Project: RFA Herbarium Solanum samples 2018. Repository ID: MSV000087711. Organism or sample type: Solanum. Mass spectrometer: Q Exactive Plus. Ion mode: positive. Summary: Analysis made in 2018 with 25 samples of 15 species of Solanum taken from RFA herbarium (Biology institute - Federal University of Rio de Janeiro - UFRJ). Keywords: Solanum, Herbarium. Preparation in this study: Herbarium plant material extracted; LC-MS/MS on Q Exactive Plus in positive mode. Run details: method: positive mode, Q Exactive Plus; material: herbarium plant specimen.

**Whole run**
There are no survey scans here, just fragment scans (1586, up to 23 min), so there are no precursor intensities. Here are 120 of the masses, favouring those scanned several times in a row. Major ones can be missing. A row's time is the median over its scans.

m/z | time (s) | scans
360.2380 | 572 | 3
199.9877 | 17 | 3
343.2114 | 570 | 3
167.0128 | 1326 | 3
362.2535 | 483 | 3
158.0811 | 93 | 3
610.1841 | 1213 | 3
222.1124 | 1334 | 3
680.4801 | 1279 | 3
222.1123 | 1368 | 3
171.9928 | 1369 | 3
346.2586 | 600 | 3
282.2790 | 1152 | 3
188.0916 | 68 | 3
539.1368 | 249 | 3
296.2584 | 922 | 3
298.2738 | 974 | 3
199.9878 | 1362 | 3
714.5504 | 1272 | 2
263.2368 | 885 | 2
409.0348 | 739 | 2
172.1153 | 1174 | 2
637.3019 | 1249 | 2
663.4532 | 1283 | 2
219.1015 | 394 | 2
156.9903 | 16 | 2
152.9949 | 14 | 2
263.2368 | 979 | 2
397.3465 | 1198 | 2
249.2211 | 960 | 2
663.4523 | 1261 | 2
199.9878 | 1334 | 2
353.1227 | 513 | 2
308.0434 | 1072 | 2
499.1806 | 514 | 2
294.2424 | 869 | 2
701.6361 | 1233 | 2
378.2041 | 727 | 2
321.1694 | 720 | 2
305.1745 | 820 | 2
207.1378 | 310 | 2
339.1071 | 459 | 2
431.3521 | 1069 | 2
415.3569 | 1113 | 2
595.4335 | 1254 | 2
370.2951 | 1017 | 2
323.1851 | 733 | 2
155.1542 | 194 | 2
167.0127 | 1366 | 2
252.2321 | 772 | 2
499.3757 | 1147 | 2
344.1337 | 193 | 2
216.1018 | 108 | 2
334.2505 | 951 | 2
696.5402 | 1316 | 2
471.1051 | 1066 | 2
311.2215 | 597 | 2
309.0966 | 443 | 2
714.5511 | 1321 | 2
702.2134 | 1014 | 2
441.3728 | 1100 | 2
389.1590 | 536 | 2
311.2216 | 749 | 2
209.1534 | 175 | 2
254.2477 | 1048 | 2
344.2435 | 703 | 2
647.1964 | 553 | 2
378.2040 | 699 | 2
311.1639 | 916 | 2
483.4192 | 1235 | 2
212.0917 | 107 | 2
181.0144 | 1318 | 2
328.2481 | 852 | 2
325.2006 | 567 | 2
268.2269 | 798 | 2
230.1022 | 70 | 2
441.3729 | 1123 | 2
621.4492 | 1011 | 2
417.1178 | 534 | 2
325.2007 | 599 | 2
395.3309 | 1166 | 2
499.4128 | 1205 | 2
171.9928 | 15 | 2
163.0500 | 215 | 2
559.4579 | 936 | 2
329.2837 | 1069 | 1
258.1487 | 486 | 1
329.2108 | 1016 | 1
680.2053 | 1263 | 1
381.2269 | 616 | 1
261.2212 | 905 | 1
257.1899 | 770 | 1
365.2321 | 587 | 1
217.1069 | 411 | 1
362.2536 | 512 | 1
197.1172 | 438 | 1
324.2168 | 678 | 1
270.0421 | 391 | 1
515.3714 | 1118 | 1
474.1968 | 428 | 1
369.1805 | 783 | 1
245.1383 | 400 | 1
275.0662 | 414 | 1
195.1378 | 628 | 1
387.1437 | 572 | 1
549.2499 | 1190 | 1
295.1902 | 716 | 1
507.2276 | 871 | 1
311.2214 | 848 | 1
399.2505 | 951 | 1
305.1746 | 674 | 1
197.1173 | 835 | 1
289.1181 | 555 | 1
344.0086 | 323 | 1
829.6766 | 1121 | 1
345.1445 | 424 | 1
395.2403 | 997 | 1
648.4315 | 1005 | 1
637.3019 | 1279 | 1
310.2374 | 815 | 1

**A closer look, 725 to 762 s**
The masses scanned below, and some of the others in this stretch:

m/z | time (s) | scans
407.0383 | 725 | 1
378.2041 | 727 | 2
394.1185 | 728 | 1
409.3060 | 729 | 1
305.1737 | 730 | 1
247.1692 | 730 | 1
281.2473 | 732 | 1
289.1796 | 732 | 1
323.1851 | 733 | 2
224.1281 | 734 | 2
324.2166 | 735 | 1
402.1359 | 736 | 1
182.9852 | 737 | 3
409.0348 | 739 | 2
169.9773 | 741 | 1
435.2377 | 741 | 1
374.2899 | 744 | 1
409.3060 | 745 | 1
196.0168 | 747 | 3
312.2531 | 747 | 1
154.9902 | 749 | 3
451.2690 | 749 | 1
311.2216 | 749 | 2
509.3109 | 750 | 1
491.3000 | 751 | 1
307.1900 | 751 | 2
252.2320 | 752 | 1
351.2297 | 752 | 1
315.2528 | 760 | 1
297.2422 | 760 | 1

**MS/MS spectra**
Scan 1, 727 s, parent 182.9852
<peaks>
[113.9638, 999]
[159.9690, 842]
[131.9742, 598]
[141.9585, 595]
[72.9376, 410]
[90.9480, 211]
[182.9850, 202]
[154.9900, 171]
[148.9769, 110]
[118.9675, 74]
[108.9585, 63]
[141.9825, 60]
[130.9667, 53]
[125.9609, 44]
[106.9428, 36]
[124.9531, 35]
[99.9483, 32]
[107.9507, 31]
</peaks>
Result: Reads as inorganic or metal-containing ion. Confidence 0.80.

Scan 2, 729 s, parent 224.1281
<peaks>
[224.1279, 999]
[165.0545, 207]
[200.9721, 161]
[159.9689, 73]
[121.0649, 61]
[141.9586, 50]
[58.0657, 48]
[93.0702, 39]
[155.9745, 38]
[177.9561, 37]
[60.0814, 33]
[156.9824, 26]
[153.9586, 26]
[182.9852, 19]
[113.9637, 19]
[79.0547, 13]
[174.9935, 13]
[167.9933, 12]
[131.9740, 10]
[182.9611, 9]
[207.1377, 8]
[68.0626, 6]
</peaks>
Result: Ion formula probably C12H18NO3+.

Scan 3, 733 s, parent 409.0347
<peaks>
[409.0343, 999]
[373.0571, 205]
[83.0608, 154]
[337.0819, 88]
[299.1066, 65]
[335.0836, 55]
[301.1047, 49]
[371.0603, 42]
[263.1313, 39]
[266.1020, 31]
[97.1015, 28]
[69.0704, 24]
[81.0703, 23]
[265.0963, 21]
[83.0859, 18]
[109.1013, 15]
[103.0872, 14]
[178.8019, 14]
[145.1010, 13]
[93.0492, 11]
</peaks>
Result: By mass alone: 145.1010 C11H13+, 109.1013 C8H13+, 97.1015 C7H13+, 83.0859 C6H11+, 83.0608 C4H7N2+, 81.0703 C6H9+, 69.0704 C5H9+. Formula: undetermined. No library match.

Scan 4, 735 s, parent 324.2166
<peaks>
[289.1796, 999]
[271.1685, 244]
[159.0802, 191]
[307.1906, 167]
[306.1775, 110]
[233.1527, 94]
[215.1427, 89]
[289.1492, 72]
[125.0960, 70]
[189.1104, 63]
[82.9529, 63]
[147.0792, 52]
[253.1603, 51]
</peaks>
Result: Ion formula C18H30NO4+; adduct and structure open. Confidence 1.00.
Peaks: 125.0960 C8H13O+; 159.0802 C11H11O+; 215.1427 C15H19O+; 233.1527 C15H21O2+ (C3H9NO2 lost); 271.1685 C18H23O2+ (2 H2O + NH3 lost); 289.1796 C18H25O3+ (H2O + NH3 lost); 307.1906 C18H27O4+ (NH3 lost)

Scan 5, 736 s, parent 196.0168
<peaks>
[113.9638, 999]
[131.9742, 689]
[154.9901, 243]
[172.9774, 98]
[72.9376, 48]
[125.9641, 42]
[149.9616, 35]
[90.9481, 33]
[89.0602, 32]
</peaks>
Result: Reads as inorganic or metal-containing ion. Confidence 0.80.

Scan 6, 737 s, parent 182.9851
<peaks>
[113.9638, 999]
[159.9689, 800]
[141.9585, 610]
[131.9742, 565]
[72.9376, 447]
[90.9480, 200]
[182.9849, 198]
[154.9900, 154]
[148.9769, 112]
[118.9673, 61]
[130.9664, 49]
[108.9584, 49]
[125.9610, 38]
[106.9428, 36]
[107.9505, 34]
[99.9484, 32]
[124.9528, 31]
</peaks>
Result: Reads as inorganic or metal-containing ion. Confidence 0.80.

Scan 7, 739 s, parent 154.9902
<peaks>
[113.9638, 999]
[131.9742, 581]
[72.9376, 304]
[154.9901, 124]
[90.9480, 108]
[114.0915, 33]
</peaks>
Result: Reads as inorganic or metal-containing ion. Confidence 0.80.

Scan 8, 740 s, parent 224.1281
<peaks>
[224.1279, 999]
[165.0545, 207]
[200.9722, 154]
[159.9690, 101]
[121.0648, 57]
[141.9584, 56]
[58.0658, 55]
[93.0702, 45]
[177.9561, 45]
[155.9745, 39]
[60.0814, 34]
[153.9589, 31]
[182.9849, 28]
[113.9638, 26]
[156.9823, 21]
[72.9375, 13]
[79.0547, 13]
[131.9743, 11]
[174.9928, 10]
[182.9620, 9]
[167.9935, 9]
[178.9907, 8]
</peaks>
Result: Ion formula probably C12H18NO3+.

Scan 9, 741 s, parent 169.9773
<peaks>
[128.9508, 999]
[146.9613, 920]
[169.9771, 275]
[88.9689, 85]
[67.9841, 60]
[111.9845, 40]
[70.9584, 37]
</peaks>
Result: Reads as inorganic or metal-containing ion. Confidence 0.80.

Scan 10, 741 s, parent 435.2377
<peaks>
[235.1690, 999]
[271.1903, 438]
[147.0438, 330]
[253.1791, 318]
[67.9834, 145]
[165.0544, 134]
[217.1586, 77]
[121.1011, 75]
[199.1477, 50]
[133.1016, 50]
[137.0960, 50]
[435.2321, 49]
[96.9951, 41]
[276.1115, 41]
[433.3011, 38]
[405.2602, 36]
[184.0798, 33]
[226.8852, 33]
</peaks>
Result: Ion formula C24H35O7+; adduct and structure open. Confidence 0.96.
Peaks: 121.1011 C9H13+; 133.1016 C10H13+; 137.0960 C9H13O+; 147.0438 C9H7O2+; 165.0544 C9H9O3+; 199.1477 C15H19+; 217.1586 C15H21O+; 235.1690 C15H23O2+; 253.1791 C15H25O3+; 271.1903 C15H27O4+

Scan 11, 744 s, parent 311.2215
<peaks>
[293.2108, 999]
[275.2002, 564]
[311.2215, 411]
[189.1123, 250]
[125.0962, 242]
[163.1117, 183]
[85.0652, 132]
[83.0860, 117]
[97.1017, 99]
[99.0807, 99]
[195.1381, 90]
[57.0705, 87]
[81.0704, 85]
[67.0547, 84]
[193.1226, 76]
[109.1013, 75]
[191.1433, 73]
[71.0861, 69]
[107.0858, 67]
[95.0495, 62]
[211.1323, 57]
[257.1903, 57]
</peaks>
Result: Ion formula C18H31O4+; adduct and structure open. Confidence 1.00. Class: Fatty Acyls.
Peaks: 57.0705 C4H9+; 67.0547 C5H7+; 71.0861 C5H11+; 81.0704 C6H9+; 83.0860 C6H11+; 85.0652 C5H9O+; 95.0495 C6H7O+; 97.1017 C7H13+; 99.0807 C6H11O+; 107.0858 C8H11+; 109.1013 C8H13+; 125.0962 C8H13O+; 163.1117 C11H15O+; 189.1123 C9H17O4+; 191.1433 C13H19O+; 193.1226 C12H17O2+; 195.1381 C12H19O2+; 211.1323 C12H19O3+; 257.1903 C18H25O+ (3 H2O lost); 275.2002 C18H27O2+ (2 H2O lost); 293.2108 C18H29O3+ (H2O lost); 311.2215 C18H31O4+ precursor

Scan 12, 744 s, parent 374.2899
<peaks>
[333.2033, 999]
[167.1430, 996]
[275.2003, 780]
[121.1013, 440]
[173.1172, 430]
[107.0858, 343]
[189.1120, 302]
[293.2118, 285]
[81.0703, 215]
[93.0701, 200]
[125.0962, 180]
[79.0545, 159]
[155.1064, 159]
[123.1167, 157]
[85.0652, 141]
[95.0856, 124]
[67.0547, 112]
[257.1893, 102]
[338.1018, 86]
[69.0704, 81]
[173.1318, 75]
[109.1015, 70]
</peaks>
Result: Ion formula C20H40NO5+; adduct and structure open. Confidence 0.95.
Peaks: 67.0547 C5H7+; 69.0704 C5H9+; 79.0545 C6H7+; 81.0703 C6H9+; 85.0652 C5H9O+; 93.0701 C7H9+; 95.0856 C7H11+; 107.0858 C8H11+; 109.1015 C8H13+; 121.1013 C9H13+; 123.1167 C9H15+; 125.0962 C8H13O+; 155.1064 C9H15O2+; 167.1430 C11H19O+; 173.1172 C9H17O3+; 173.1318 C13H17+; 189.1120 C9H17O4+; 257.1893 C18H25O+; 275.2003 C18H27O2+; 293.2118 C18H29O3+

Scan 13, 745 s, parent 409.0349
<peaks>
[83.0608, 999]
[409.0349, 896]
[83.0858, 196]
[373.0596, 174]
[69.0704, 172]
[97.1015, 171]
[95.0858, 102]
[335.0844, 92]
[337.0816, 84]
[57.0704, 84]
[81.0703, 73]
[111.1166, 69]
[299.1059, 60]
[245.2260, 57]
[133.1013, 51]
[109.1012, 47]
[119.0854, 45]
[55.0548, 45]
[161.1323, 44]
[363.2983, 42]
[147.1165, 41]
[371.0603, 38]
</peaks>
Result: Losses from the precursor: HCl to 373.0596. By mass alone: 133.1013 C10H13+, 111.1166 C8H15+, 97.1015 C7H13+, 95.0858 C7H11+, 83.0858 C6H11+, 83.0608 C4H7N2+, 81.0703 C6H9+. Ranked ion formulas (unconfirmed): C18H15Cl2N2O5+, score 0.34. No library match.

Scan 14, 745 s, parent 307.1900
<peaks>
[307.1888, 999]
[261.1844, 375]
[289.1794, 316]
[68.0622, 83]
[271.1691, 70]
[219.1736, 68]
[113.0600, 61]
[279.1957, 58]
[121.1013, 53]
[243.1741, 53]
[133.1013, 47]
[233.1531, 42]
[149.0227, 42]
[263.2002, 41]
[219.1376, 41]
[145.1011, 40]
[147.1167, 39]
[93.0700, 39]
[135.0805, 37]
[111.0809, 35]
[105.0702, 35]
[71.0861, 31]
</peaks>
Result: Ion formula C18H27O4+; adduct and structure open. Confidence 0.98.
Peaks: 71.0861 C5H11+; 93.0700 C7H9+; 105.0702 C8H9+; 111.0809 C7H11O+; 113.0600 C6H9O2+; 121.1013 C9H13+; 133.1013 C10H13+; 135.0805 C9H11O+; 145.1011 C11H13+; 147.1167 C11H15+; 149.0227 C8H5O3+; 219.1376 C14H19O2+ (C4H8O2 lost); 219.1736 C15H23O+ (C3H4O3 lost); 233.1531 C15H21O2+ (C3H6O2 lost); 243.1741 C17H23O+ (CH2O2 + H2O lost); 261.1844 C17H25O2+ (CH2O2 lost); 263.2002 C17H27O2+ (CO2 lost); 271.1691 C18H23O2+ (2 H2O lost); 279.1957 C17H27O3+ (CO lost); 289.1794 C18H25O3+ (H2O lost); 307.1888 C18H27O4+ precursor

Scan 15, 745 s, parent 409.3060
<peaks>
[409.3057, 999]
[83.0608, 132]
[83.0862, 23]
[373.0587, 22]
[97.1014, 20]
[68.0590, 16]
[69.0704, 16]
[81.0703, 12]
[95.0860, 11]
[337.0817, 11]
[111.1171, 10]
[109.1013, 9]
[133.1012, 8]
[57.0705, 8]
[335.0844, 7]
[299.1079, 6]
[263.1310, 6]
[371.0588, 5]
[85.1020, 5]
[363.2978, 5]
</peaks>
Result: Ranked ion formulas (unconfirmed): C23H41N2O4+, score 0.94. If right, neutral C23H40N2O4, [M+H]+. Under C23H41N2O4+: fragment formulas: 133.1012 C10H13+, 111.1171 C8H15+, 109.1013 C8H13+, 97.1014 C7H13+, 95.0860 C7H11+, 83.0862 C6H11+, 83.0608 C4H7N2+, 81.0703 C6H9+, 69.0704 C5H9+, 57.0705 C4H9+. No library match.

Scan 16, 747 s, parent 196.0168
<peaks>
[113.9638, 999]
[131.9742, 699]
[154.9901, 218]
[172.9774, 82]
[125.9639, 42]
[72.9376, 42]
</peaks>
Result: Reads as inorganic or metal-containing ion. Confidence 0.80.

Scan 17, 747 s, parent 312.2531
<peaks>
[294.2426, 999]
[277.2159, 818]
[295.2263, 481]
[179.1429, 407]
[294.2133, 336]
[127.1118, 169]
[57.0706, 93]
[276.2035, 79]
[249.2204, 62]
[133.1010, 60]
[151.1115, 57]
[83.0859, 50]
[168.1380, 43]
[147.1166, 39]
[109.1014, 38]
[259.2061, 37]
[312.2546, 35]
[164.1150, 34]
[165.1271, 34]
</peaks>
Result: Ion formula C18H34NO3+; adduct and structure open. Confidence 1.00.
Peaks: 57.0706 C4H9+; 83.0859 C6H11+; 127.1118 C8H15O+; 133.1010 C10H13+; 151.1115 C10H15O+; 168.1380 C10H18NO+; 179.1429 C12H19O+; 249.2204 C17H29O+ (CH5NO2 lost); 277.2159 C18H29O2+ (H2O + NH3 lost); 294.2426 C18H32NO2+ (H2O lost); 295.2263 C18H31O3+ (NH3 lost); 312.2546 C18H34NO3+ precursor

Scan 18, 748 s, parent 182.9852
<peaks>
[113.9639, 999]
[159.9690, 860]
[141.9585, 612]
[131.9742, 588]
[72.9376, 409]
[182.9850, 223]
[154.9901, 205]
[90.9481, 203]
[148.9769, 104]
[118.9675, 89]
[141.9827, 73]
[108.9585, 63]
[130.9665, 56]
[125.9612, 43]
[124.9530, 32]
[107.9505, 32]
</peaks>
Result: Reads as inorganic or metal-containing ion. Confidence 0.80.

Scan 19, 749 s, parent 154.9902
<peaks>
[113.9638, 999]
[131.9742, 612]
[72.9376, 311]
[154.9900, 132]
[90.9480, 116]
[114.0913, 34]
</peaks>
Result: Reads as inorganic or metal-containing ion. Confidence 0.80.

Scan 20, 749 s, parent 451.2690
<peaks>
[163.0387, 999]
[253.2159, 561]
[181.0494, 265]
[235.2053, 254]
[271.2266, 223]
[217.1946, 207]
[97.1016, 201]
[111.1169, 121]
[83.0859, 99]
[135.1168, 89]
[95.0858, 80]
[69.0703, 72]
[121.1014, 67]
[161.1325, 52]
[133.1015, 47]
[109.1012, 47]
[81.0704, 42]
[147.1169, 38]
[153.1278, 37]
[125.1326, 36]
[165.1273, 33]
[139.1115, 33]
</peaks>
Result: Likely formula C25H38O7 ([M+H]+, ion C25H39O7+). Confidence 0.99.
Peaks: 69.0703 C5H9+; 81.0704 C6H9+; 83.0859 C6H11+; 95.0858 C7H11+; 97.1016 C7H13+; 109.1012 C8H13+; 111.1169 C8H15+; 121.1014 C9H13+; 133.1015 C10H13+; 135.1168 C10H15+; 161.1325 C12H17+; 163.0387 C9H7O3+; 181.0494 C9H9O4+; 217.1946 C16H25+; 235.2053 C16H27O+; 253.2159 C16H29O2+; 271.2266 C16H31O3+
Structure candidates for C25H38O7 [M+H]+, most likely first: O=C(O)CCCCCCCCC(CCCCCCO)OC(=O)C=Cc1ccc(O)c(O)c1 (in silico) (11%); none of these (89%)

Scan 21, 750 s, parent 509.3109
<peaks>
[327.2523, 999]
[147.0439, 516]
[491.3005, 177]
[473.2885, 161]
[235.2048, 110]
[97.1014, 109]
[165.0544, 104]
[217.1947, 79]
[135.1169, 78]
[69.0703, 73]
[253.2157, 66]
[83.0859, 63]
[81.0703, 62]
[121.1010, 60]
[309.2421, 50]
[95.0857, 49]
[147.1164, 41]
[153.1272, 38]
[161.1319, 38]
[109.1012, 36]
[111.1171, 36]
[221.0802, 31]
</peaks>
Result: Ion formula C28H45O8+; adduct and structure open. Confidence 1.00.
Peaks: 69.0703 C5H9+; 81.0703 C6H9+; 83.0859 C6H11+; 95.0857 C7H11+; 97.1014 C7H13+; 121.1010 C9H13+; 135.1169 C10H15+; 147.0439 C9H7O2+; 147.1164 C11H15+; 165.0544 C9H9O3+; 217.1947 C16H25+; 235.2048 C16H27O+; 253.2157 C16H29O2+; 309.2421 C19H33O3+; 327.2523 C19H35O4+; 473.2885 C28H41O6+ (2 H2O lost); 491.3005 C28H43O7+ (H2O lost)

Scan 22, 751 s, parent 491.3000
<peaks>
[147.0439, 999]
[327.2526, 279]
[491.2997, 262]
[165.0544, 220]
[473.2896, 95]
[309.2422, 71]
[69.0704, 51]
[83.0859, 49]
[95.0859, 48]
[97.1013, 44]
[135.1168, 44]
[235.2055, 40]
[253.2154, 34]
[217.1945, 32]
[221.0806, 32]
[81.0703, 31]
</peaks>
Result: Ion formula C28H43O7+; adduct and structure open. Confidence 0.99.
Peaks: 69.0704 C5H9+; 83.0859 C6H11+; 95.0859 C7H11+; 97.1013 C7H13+; 135.1168 C10H15+; 147.0439 C9H7O2+; 165.0544 C9H9O3+; 309.2422 C19H33O3+; 327.2526 C19H35O4+; 473.2896 C28H41O6+ (H2O lost); 491.2997 C28H43O7+ precursor

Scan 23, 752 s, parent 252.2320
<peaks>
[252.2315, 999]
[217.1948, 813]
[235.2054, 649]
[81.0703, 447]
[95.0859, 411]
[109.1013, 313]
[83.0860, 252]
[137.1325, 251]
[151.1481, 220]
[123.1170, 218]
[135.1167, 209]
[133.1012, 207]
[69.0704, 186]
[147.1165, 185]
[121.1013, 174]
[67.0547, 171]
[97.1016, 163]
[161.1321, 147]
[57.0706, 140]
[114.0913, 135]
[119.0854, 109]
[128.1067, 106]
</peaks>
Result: Likely formula C16H29NO ([M+H]+, ion C16H30NO+). Confidence 0.82. Class: Fatty Acyls.
Peaks: 57.0706 C4H9+; 67.0547 C5H7+; 69.0704 C5H9+; 81.0703 C6H9+; 83.0860 C6H11+; 95.0859 C7H11+; 97.1016 C7H13+; 109.1013 C8H13+; 114.0913 C6H12NO+; 119.0854 C9H11+; 121.1013 C9H13+; 123.1170 C9H15+; 128.1067 C7H14NO+; 133.1012 C10H13+; 135.1167 C10H15+; 137.1325 C10H17+; 151.1481 C11H19+; 217.1948 C16H25+ (H2O + NH3 lost); 235.2054 C16H27O+ (NH3 lost); 252.2315 C16H30NO+ precursor

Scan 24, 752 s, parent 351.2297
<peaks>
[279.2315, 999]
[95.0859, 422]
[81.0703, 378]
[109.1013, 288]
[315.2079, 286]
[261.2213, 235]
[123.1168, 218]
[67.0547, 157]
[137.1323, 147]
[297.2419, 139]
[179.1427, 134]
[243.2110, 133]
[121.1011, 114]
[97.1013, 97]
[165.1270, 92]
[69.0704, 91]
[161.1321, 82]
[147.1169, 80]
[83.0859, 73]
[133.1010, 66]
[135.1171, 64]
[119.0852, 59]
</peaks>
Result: Losses from the precursor: 2 H2O to 315.2079. By mass alone: 165.1270 C11H17O+, 161.1321 C12H17+, 147.1169 C11H15+, 137.1323 C10H17+, 135.1171 C10H15+, 133.1010 C10H13+, 123.1168 C9H15+, 121.1011 C9H13+, 119.0852 C9H11+, 109.1013 C8H13+, 97.1013 C7H13+, 95.0859 C7H11+, 83.0859 C6H11+, 81.0703 C6H9+, 67.0547 C5H7+. Ranked ion formulas (unconfirmed): C22H32NaO2+, score 0.13. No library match.

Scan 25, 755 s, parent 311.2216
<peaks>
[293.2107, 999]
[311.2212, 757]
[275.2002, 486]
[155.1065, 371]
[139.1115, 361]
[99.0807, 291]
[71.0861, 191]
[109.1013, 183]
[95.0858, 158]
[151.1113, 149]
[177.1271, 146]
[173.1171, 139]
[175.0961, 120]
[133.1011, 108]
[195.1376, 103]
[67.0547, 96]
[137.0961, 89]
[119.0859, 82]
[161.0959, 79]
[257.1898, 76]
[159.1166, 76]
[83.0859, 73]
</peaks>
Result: Ion formula C18H31O4+; adduct and structure open. Confidence 1.00.
Peaks: 67.0547 C5H7+; 71.0861 C5H11+; 83.0859 C6H11+; 95.0858 C7H11+; 99.0807 C6H11O+; 109.1013 C8H13+; 119.0859 C9H11+; 133.1011 C10H13+; 137.0961 C9H13O+; 139.1115 C9H15O+; 151.1113 C10H15O+; 155.1065 C9H15O2+; 159.1166 C12H15+; 161.0959 C11H13O+; 173.1171 C9H17O3+; 175.0961 C8H15O4+; 177.1271 C12H17O+; 195.1376 C12H19O2+; 257.1898 C18H25O+ (3 H2O lost); 275.2002 C18H27O2+ (2 H2O lost); 293.2107 C18H29O3+ (H2O lost); 311.2212 C18H31O4+ precursor

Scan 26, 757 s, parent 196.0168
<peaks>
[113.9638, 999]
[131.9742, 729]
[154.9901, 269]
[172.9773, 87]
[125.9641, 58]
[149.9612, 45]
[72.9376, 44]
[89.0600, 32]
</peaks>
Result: Reads as inorganic or metal-containing ion. Confidence 0.80.

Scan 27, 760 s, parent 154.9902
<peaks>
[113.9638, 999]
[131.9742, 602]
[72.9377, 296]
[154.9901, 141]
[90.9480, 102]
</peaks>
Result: Reads as inorganic or metal-containing ion. Confidence 0.80.

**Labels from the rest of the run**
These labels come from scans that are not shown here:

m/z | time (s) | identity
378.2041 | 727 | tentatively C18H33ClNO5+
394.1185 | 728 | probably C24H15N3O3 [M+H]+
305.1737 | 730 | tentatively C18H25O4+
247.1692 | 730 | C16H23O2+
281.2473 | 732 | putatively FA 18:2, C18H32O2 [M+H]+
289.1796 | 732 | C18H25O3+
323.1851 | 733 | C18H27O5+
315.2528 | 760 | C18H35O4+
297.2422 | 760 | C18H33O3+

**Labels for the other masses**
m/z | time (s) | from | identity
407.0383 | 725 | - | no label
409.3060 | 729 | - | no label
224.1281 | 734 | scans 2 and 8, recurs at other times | tentatively C12H18NO3+ (perhaps background, or a peak's tail)
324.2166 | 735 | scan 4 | C18H30NO4+
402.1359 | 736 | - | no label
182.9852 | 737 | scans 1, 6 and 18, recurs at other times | probably an inorganic or metal-containing ion (perhaps background, or a peak's tail)
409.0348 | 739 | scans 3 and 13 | no label
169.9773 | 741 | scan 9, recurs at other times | probably an inorganic or metal-containing ion (perhaps background, or a peak's tail)
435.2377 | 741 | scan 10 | C24H35O7+
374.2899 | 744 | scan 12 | C20H40NO5+
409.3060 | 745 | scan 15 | no label
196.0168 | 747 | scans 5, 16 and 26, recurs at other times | probably an inorganic or metal-containing ion (perhaps background, or a peak's tail)
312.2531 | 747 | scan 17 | C18H34NO3+
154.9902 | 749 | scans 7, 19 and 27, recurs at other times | probably an inorganic or metal-containing ion (perhaps background, or a peak's tail)
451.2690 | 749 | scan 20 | probably C25H38O7 [M+H]+
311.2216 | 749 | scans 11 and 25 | C18H31O4+
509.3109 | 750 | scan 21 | C28H45O8+
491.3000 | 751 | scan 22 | C28H43O7+
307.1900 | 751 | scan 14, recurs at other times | C18H27O4+ (perhaps background, or a peak's tail)
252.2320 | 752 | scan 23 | probably C16H29NO [M+H]+
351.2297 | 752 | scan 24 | no label